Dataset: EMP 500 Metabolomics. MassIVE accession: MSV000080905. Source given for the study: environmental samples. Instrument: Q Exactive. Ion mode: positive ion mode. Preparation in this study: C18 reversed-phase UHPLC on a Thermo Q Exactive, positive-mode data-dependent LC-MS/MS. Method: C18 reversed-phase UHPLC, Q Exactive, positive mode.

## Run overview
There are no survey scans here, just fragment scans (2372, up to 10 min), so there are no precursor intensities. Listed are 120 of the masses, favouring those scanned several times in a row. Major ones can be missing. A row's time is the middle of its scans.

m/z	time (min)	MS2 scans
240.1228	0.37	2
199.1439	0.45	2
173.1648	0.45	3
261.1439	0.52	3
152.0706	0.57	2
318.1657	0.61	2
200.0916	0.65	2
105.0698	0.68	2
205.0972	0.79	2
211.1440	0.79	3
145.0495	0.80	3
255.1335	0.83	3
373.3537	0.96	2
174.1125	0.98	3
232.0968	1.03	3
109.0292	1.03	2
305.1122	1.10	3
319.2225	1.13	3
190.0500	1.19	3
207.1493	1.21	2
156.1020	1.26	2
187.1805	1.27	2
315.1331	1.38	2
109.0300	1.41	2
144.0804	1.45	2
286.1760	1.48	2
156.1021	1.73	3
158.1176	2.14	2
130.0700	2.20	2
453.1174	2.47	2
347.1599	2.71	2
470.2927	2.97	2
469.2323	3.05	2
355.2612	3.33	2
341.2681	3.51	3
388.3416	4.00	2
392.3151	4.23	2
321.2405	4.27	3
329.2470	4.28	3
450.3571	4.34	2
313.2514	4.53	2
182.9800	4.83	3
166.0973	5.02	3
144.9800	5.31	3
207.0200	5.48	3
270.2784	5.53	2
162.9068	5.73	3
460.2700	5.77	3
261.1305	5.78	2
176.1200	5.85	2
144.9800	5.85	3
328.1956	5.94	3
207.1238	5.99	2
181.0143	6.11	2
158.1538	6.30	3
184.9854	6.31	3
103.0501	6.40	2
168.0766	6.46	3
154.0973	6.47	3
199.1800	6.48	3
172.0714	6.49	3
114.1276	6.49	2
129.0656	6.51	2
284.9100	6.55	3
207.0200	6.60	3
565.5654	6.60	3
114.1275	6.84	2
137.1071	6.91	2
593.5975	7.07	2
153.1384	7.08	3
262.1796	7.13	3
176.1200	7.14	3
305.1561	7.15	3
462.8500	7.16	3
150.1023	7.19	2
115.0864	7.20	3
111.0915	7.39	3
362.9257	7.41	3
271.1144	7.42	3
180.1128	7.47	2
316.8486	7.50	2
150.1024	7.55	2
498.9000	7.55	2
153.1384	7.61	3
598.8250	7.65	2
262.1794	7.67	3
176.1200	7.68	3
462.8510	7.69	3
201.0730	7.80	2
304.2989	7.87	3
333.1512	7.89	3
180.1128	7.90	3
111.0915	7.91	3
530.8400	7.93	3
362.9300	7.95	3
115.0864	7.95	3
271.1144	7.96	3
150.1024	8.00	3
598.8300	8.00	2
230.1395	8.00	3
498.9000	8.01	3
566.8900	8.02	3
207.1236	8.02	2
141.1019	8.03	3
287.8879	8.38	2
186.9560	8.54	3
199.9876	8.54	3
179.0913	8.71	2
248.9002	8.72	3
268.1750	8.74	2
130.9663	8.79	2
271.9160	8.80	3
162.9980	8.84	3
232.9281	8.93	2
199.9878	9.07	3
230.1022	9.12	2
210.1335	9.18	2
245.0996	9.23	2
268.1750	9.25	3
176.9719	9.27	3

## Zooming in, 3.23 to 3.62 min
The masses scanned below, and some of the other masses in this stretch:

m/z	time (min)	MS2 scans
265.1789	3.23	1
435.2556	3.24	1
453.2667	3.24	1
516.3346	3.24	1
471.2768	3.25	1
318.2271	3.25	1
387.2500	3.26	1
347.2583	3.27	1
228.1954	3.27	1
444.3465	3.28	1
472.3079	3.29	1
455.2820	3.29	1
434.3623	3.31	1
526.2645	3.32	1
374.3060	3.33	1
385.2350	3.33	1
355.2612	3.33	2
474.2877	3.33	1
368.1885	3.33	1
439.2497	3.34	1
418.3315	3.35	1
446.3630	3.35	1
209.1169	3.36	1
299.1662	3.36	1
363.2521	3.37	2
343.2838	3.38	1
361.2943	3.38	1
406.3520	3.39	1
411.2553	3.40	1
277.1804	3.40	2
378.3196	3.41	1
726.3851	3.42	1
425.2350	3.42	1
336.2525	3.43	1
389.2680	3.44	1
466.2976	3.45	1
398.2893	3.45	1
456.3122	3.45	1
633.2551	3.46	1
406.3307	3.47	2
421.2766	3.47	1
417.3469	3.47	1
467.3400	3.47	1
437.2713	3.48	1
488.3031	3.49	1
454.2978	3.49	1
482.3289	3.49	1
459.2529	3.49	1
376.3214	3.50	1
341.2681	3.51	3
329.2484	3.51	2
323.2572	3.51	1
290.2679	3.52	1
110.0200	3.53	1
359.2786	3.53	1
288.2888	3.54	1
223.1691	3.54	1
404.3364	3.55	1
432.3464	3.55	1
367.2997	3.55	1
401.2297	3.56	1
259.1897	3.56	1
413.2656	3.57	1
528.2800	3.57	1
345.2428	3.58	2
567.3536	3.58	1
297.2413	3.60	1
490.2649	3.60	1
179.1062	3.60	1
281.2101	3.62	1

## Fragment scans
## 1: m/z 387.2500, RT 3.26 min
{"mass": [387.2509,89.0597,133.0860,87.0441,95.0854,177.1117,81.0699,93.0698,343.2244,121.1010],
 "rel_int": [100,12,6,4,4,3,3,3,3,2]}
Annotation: Tentative composition C22H36NaO4+.
Annotated peaks:
81.0699 C6H9+
87.0441 C4H7O2+
93.0698 C7H9+
95.0854 C7H11+
121.1010 C9H13+
343.2244 C20H32NaO3+ loss of C2H4O
387.2509 C22H36NaO4+ precursor

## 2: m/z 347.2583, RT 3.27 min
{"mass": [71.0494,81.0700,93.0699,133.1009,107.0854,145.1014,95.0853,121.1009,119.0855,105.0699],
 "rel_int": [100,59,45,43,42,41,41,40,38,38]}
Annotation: The ion is C22H35O3+.
Annotated peaks:
71.0494 C4H7O+
81.0700 C6H9+
93.0699 C7H9+
95.0853 C7H11+
105.0699 C8H9+
107.0854 C8H11+
119.0855 C9H11+
121.1009 C9H13+
133.1009 C10H13+
145.1014 C11H13+

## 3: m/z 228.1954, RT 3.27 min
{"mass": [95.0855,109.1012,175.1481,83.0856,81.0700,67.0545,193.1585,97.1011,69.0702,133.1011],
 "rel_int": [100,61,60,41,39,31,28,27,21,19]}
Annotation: The ion is C13H26NO2+. Likely class: Fatty Acyls.
Annotated peaks:
67.0545 C5H7+
69.0702 C5H9+
81.0700 C6H9+
83.0856 C6H11+
95.0855 C7H11+
97.1011 C7H13+
109.1012 C8H13+
133.1011 C10H13+
175.1481 C13H19+ loss of 2 H2O + NH3
193.1585 C13H21O+ loss of H2O + NH3

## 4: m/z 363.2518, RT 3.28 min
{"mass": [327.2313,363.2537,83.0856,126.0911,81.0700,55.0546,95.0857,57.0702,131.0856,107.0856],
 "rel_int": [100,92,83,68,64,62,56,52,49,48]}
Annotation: The ion is C22H35O4+.
Annotated peaks:
55.0546 C4H7+
57.0702 C4H9+
81.0700 C6H9+
83.0856 C6H11+
95.0857 C7H11+
107.0856 C8H11+
131.0856 C10H11+
327.2313 C22H31O2+ loss of 2 H2O
363.2537 C22H35O4+ precursor

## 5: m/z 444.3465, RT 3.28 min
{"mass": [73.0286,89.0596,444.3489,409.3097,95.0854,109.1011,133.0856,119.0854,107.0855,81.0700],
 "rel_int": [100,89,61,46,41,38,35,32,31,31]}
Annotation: Mass differences fit H2O + NH3 to 409.3097. Low-mass fragments fit 119.0854 C9H11+, 109.1011 C8H13+, 107.0855 C8H11+, 95.0854 C7H11+, 89.0596 C4H9O2+, 81.0700 C6H9+, 73.0286 C3H5O2+. Commonly read as 89.0596 (polyethylene glycol unit), though other structures fit.

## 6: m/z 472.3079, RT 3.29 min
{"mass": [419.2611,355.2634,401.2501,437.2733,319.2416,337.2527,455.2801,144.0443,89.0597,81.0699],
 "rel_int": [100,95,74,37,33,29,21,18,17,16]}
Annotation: Tentative composition C25H46NO5S+. This ion alone may not settle the call.
Annotated peaks:
81.0699 C6H9+
319.2416 C24H31+
337.2527 C24H33O+
355.2634 C24H35O2+
401.2501 C25H37O2S+
419.2611 C25H39O3S+ loss of 2 H2O + NH3
437.2733 C25H41O4S+ loss of H2O + NH3
455.2801 C25H43O5S+ loss of NH3

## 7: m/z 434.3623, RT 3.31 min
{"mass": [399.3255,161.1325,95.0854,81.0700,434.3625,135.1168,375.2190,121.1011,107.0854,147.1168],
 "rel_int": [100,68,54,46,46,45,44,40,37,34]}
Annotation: The ion is C27H48NO3+. Likely class: Steroids and steroid derivatives.
Annotated peaks:
81.0700 C6H9+
95.0854 C7H11+
107.0854 C8H11+
121.1011 C9H13+
135.1168 C10H15+
147.1168 C11H15+
161.1325 C12H17+
399.3255 C27H43O2+ loss of H2O + NH3
434.3625 C27H48NO3+ precursor

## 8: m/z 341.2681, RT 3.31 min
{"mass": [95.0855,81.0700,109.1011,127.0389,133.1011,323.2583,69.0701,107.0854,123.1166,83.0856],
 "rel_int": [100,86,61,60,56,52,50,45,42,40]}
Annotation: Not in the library, but it fragments like FA 20:3;O2 offset by +2.0157 = +H2. That gives C20H36O4 ([M+H]+). Reads as two more hydrogens (a reduced form). The formula is firmer than the structure.
Annotated peaks:
69.0701 C5H9+
81.0700 C6H9+
83.0856 C6H11+
95.0855 C7H11+
107.0854 C8H11+
109.1011 C8H13+
123.1166 C9H15+
133.1011 C10H13+

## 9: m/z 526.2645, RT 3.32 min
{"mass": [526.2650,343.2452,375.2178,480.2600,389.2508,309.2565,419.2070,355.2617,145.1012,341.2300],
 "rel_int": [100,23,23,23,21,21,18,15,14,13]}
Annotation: Mass differences fit CH2O2 to 480.2600. Ranked ion formulas (unconfirmed): C27H44NO5S2+ 0.76. Assuming C27H44NO5S2+: assigned product ions: 480.2600 C26H42NO3S2+, 419.2070 C24H35O2S2+, 389.2508 C24H37O2S+, 355.2617 C24H35O2+, 343.2452 C23H35S+, 309.2565 C23H33+, 145.1012 C11H13+.

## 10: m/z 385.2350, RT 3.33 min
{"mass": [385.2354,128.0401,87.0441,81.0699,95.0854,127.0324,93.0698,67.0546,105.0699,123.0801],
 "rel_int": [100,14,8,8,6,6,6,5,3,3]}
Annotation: Tentative composition C22H34NaO4+.
Annotated peaks:
67.0546 C5H7+
81.0699 C6H9+
87.0441 C4H7O2+
93.0698 C7H9+
95.0854 C7H11+
105.0699 C8H9+
123.0801 C8H11O+
385.2354 C22H34NaO4+ precursor

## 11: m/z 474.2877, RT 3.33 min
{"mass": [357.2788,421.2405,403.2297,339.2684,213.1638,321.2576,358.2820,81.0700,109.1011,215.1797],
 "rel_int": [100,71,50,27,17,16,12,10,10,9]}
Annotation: Low-mass fragments fit 109.1011 C8H13+, 81.0700 C6H9+.

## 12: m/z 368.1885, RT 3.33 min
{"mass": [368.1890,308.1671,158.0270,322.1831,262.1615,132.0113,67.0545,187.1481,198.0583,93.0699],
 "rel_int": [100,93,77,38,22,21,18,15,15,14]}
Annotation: C19H30NO4S+; most likely C19H29NO4S as [M+H]+. No structure assigned.
Annotated peaks:
67.0545 C5H7+
93.0699 C7H9+
132.0113 C4H6NO2S+
158.0270 C6H8NO2S+
187.1481 C14H19+
198.0583 C9H12NO2S+
262.1615 C16H24NS+
308.1671 C17H26NO2S+ loss of C2H4O2
322.1831 C18H28NO2S+ loss of CH2O2
368.1890 C19H30NO4S+ precursor

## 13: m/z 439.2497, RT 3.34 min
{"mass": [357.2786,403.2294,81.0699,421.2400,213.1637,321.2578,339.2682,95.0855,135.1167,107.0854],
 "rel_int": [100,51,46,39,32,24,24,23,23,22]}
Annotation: Tentative composition C24H39O5S+. Likely class: Steroids and steroid derivatives.
Annotated peaks:
81.0699 C6H9+
95.0855 C7H11+
107.0854 C8H11+
135.1167 C10H15+
213.1637 C16H21+
339.2682 C24H35O+
357.2786 C24H37O2+ loss of H2O3S
403.2294 C24H35O3S+ loss of 2 H2O
421.2400 C24H37O4S+ loss of H2O

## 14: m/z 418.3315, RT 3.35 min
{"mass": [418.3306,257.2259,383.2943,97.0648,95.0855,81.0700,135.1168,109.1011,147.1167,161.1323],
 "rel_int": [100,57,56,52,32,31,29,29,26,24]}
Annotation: The ion is C26H44NO3+. Likely class: Steroids and steroid derivatives.
Annotated peaks:
81.0700 C6H9+
95.0855 C7H11+
97.0648 C6H9O+
109.1011 C8H13+
135.1168 C10H15+
147.1167 C11H15+
161.1323 C12H17+
257.2259 C19H29+
383.2943 C26H39O2+ loss of H2O + NH3
418.3306 C26H44NO3+ precursor

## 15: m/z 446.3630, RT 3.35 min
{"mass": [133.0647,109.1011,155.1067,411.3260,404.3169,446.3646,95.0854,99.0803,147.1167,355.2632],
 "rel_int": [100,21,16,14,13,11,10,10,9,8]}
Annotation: C28H48NO3+; most likely C28H44O3 as [M+NH4]+. No structure assigned.
Ranked candidates for C28H44O3 [M+NH4]+:
1alpha,25-dihydroxyvitamin D2, C=C1C(=CC=C2CCCC3(C)C2CCC3C(C)C=CC(C)C(C)(C)O)CC(O)CC1O 0.19
1alpha,24S-Dihydroxyvitamin D2, C=C1C(=CC=C2CCCC3(C)C2CCC3C(C)C=CC(C)(O)C(C)C)CC(O)CC1O 0.04
something else 0.77
Annotated peaks:
95.0854 C7H11+
99.0803 C6H11O+
109.1011 C8H13+
133.0647 C9H9O+
147.1167 C11H15+
155.1067 C9H15O2+
404.3169 C25H42NO3+ loss of C3H6
411.3260 C28H43O2+ loss of H2O + NH3
446.3646 C28H48NO3+ precursor

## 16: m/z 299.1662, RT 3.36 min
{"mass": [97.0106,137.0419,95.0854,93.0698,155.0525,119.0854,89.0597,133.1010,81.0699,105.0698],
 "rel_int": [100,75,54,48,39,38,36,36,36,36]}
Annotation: Tentative composition C16H27O3S+.
Annotated peaks:
81.0699 C6H9+
93.0698 C7H9+
95.0854 C7H11+
97.0106 C5H5S+
105.0698 C8H9+
119.0854 C9H11+
133.1010 C10H13+
137.0419 C8H9S+
155.0525 C8H11OS+

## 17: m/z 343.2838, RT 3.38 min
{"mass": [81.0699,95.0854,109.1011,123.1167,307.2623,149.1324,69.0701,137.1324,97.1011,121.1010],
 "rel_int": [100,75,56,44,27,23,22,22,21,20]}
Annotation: C20H39O4+; most likely C20H38O4 as [M+H]+. No structure assigned.
Annotated peaks:
69.0701 C5H9+
81.0699 C6H9+
95.0854 C7H11+
97.1011 C7H13+
109.1011 C8H13+
121.1010 C9H13+
123.1167 C9H15+
137.1324 C10H17+
149.1324 C11H17+
307.2623 C20H35O2+ loss of 2 H2O

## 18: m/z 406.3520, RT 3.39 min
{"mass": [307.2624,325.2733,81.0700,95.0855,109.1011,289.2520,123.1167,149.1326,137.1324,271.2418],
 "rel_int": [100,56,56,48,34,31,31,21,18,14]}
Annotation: C22H48NO5+; most likely C22H44O5 as [M+NH4]+. No structure assigned.
Annotated peaks:
81.0700 C6H9+
95.0855 C7H11+
109.1011 C8H13+
123.1167 C9H15+
137.1324 C10H17+
149.1326 C11H17+
289.2520 C20H33O+
307.2624 C20H35O2+
325.2733 C20H37O3+

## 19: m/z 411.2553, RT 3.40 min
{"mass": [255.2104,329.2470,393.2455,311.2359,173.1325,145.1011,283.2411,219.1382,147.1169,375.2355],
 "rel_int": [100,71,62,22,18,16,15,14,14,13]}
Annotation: Mass differences fit H2O to 393.2455, 2 H2O to 375.2355. Ranked ion formulas (unconfirmed): C23H39O4S+ 0.62. Assuming C23H39O4S+: peaks explained: 393.2455 C23H37O3S+, 375.2355 C23H35O2S+, 329.2470 C22H33O2+, 311.2359 C22H31O+, 283.2411 C21H31+, 255.2104 C19H27+, 219.1382 C14H19O2+, 173.1325 C13H17+, 147.1169 C11H15+, 145.1011 C11H13+.

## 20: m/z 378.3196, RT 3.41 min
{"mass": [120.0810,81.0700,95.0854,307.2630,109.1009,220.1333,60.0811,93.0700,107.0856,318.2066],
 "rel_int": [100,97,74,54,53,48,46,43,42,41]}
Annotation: Tentative composition C20H44NO5+.
Annotated peaks:
81.0700 C6H9+
93.0700 C7H9+
95.0854 C7H11+
107.0856 C8H11+
109.1009 C8H13+
307.2630 C20H35O2+

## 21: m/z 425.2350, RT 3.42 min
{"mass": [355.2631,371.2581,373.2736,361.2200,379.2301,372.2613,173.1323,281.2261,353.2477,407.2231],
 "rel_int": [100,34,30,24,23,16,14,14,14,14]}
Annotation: Tentative composition C23H37O5S+. Much of the strong signal is not assigned to this ion.

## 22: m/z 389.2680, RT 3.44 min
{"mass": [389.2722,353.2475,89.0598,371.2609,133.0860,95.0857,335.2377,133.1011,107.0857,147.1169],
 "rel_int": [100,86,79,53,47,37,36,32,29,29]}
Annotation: Mass differences fit 2 H2O to 353.2475, 3 H2O to 335.2377. Low-mass fragments fit 147.1169 C11H15+, 133.1011 C10H13+, 107.0857 C8H11+, 95.0857 C7H11+, 89.0598 C4H9O2+. Commonly read as 89.0598 (polyethylene glycol unit), though other structures fit.

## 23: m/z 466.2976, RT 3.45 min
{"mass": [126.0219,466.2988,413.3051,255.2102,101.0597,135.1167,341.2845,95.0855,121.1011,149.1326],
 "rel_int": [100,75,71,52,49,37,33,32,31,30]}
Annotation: Low-mass fragments fit 149.1326 C11H17+, 135.1167 C10H15+, 121.1011 C9H13+, 95.0855 C7H11+.

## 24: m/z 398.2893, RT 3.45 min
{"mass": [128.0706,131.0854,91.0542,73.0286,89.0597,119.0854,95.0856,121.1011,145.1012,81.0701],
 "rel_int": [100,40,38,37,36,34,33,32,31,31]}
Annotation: The ion is C22H40NO5+.
Annotated peaks:
73.0286 C3H5O2+
81.0701 C6H9+
91.0542 C7H7+
95.0856 C7H11+
119.0854 C9H11+
121.1011 C9H13+
131.0854 C10H11+
145.1012 C11H13+

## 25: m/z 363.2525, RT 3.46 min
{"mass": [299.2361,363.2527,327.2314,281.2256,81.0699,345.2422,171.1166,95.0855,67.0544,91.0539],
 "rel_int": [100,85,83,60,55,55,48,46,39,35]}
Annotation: The ion is C22H35O4+. A better scan would help confirm this.
Annotated peaks:
67.0544 C5H7+
81.0699 C6H9+
91.0539 C7H7+
95.0855 C7H11+
171.1166 C13H15+
281.2256 C21H29+
299.2361 C21H31O+ loss of CH2O2 + H2O
327.2314 C22H31O2+ loss of 2 H2O
345.2422 C22H33O3+ loss of H2O
363.2527 C22H35O4+ precursor

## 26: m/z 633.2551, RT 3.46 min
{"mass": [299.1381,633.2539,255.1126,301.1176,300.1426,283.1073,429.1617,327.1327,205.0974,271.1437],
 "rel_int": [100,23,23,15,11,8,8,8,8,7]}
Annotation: Tentative composition C33H37N4O9+.
Annotated peaks:
205.0974 C11H13N2O2+
255.1126 C15H15N2O2+
271.1437 C16H19N2O2+
283.1073 C16H15N2O3+
299.1381 C17H19N2O3+
301.1176 C16H17N2O4+
327.1327 C18H19N2O4+
429.1617 C17H25N4O9+
633.2539 C33H37N4O9+ precursor

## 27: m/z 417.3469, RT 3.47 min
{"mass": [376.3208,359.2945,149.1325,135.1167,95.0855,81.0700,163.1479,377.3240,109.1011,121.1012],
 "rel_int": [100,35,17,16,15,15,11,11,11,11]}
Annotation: Tentative composition C26H45N2O2+. This ion alone may not settle the call.
Annotated peaks:
81.0700 C6H9+
95.0855 C7H11+
109.1011 C8H13+
121.1012 C9H13+
135.1167 C10H15+
149.1325 C11H17+
163.1479 C12H19+
359.2945 C24H39O2+ loss of C2H6N2
376.3208 C24H42NO2+ loss of C2H3N

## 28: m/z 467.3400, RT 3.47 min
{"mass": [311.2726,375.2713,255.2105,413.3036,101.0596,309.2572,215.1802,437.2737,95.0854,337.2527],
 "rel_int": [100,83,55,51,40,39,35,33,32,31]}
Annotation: Low-mass fragments fit 95.0854 C7H11+.

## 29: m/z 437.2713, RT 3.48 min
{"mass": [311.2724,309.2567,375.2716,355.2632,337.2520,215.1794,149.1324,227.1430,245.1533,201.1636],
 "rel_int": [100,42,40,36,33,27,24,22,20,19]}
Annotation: Low-mass fragments fit 149.1324 C11H17+. Ranked ion formulas (unconfirmed): C25H41O4S+ 0.32.

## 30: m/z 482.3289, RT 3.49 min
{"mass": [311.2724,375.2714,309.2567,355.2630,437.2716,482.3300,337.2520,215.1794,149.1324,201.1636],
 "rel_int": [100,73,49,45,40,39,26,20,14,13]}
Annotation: Tentative composition C27H48NO4S+.
Annotated peaks:
149.1324 C11H17+
201.1636 C15H21+
215.1794 C16H23+
311.2724 C23H35+
337.2520 C24H33O+
355.2630 C24H35O2+
375.2714 C24H39OS+
437.2716 C25H41O4S+ loss of C2H7N
482.3300 C27H48NO4S+ precursor

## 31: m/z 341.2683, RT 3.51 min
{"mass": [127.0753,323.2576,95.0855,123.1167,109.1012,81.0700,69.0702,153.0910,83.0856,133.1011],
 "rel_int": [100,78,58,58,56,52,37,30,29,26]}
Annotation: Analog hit: Nephromopsic acid | CCCCCCCCCCCCCC1OC(=O)C(C)C1C(=O)O | [M+H]+ | delta +14.0157 | +CH2. Likely C20H36O4, observed as [M+H]+. The scaffold is a hypothesis.
Annotated peaks:
69.0702 C5H9+
81.0700 C6H9+
83.0856 C6H11+
95.0855 C7H11+
109.1012 C8H13+
123.1167 C9H15+
133.1011 C10H13+
323.2576 C20H35O3+ loss of H2O

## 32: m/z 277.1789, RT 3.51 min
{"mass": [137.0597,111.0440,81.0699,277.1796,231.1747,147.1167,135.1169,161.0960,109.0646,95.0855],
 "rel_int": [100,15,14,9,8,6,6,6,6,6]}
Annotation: The ion is C17H25O3+.
Annotated peaks:
81.0699 C6H9+
95.0855 C7H11+
109.0646 C7H9O+
111.0440 C6H7O2+
135.1169 C10H15+
137.0597 C8H9O2+
147.1167 C11H15+
161.0960 C11H13O+
231.1747 C16H23O+ loss of CH2O2
277.1796 C17H25O3+ precursor

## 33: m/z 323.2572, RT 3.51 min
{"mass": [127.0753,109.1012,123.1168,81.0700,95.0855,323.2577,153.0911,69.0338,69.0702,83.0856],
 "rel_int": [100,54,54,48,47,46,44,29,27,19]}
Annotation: This mass peaks at the same time as that of scan 8, and the two masses fit one molecule, C20H36O4, as [M+H]+ there and [M+H-H2O]+ here. That would make the ion C20H35O3+.
Annotated peaks:
69.0338 C4H5O+
69.0702 C5H9+
81.0700 C6H9+
83.0856 C6H11+
95.0855 C7H11+
109.1012 C8H13+
123.1168 C9H15+
127.0753 C7H11O2+
153.0911 C9H13O2+
323.2577 C20H35O3+ precursor

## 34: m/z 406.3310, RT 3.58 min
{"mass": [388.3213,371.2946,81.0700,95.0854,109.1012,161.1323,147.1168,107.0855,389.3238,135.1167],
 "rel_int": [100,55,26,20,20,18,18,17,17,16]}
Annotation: C25H44NO3+; most likely C25H43NO3 as [M+H]+. No structure assigned. Likely class: Steroids and steroid derivatives.
Ranked candidates for C25H43NO3 [M+H]+:
COC(=O)CCC(C)C1CCC2C3CCC4CC(N)CCC4(C)C3CC(O)C12C (in silico) 0.11
COC(=O)CCC(C)C1CCC2C3C(O)CC4CC(N)CCC4(C)C3CCC12C 0.04
COC(=O)CCC(C)C1CCC2C3CCC4CC(O)CCC4(C)C3CC(N)C12C 0.03
something else 0.82
Annotated peaks:
81.0700 C6H9+
95.0854 C7H11+
107.0855 C8H11+
109.1012 C8H13+
135.1167 C10H15+
147.1168 C11H15+
161.1323 C12H17+
371.2946 C25H39O2+ loss of H2O + NH3
388.3213 C25H42NO2+ loss of H2O

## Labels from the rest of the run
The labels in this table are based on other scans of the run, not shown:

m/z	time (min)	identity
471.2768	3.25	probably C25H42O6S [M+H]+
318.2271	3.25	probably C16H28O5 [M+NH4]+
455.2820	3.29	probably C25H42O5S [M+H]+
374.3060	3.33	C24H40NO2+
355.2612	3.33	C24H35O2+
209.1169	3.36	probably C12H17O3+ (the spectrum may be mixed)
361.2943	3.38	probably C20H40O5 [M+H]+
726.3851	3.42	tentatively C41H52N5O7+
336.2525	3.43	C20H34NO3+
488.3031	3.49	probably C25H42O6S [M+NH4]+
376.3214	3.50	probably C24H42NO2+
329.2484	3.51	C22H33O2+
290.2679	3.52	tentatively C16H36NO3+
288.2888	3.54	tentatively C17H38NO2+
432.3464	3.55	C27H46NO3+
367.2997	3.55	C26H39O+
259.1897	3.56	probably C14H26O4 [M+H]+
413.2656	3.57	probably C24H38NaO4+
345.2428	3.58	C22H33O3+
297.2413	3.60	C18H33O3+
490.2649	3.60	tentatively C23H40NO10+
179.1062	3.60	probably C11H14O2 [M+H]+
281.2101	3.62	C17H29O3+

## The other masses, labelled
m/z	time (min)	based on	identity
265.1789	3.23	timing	probably [M+H-2H2O]+ of the molecule that gives 318.2271 (C16H28O5)
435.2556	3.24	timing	probably [M+H-2H2O]+ of the molecule that gives 471.2768 (C25H42O6S)
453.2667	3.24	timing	probably [M+H-H2O]+ of the molecule that gives 471.2768 (C25H42O6S)
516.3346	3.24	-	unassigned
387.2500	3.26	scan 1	tentatively C22H36NaO4+
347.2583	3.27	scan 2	C22H35O3+
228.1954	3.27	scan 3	C13H26NO2+
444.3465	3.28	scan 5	unassigned
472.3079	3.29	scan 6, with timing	probably [M+NH4]+ of the molecule that gives 455.2820 (C25H42O5S)
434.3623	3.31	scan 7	C27H48NO3+
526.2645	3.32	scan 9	unassigned
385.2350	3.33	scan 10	tentatively C22H34NaO4+
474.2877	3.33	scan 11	unassigned
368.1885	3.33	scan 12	probably C19H29NO4S [M+H]+
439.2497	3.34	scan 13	tentatively C24H39O5S+
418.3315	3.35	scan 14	C26H44NO3+
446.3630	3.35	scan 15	probably C28H44O3 [M+NH4]+
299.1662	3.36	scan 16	tentatively C16H27O3S+
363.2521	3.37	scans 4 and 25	C22H35O4+
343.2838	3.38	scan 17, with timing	probably [M+H-H2O]+ of the molecule that gives 361.2943 (C20H40O5)
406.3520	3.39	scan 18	probably C22H44O5 [M+NH4]+
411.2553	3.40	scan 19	unassigned
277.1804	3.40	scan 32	C17H25O3+
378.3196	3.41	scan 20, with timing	probably [M+NH4]+ of the molecule that gives 361.2943 (C20H40O5)
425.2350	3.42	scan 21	tentatively C23H37O5S+ (the spectrum may be mixed)
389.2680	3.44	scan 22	unassigned
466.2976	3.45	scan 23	unassigned
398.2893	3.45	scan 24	C22H40NO5+
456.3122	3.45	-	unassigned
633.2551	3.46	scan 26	tentatively C33H37N4O9+
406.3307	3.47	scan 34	probably C25H43NO3 [M+H]+
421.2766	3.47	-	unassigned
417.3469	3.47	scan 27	tentatively C26H45N2O2+
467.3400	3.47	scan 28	unassigned
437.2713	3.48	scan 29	unassigned
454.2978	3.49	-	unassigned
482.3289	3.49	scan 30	tentatively C27H48NO4S+
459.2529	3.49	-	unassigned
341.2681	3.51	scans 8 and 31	probably C20H36O4 [M+H]+
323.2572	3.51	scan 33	C20H35O3+
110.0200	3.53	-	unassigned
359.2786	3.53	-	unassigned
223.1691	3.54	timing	probably [M+H-2H2O]+ of the molecule that gives 259.1897 (C14H26O4)
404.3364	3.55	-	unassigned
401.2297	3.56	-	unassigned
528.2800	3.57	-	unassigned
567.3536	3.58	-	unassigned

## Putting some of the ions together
- At 3.25 min, 3 masses probably come from one molecule, C25H42O6S: 471.2768 [M+H]+, 453.2667 [M+H-H2O]+ and 435.2556 [M+H-2H2O]+.
- At 3.25 min, 2 masses probably come from one molecule, C16H28O5: 318.2271 [M+NH4]+ and 265.1789 [M+H-2H2O]+.
- At 3.29 min, 2 masses probably come from one molecule, C25H42O5S: 455.2820 [M+H]+ and 472.3079 [M+NH4]+.
- At 3.38 min, 3 masses probably come from one molecule, C20H40O5: 361.2943 [M+H]+, 378.3196 [M+NH4]+ and 343.2838 [M+H-H2O]+.
- At 3.56 min, 2 masses probably come from one molecule, C14H26O4: 259.1897 [M+H]+ and 223.1691 [M+H-2H2O]+.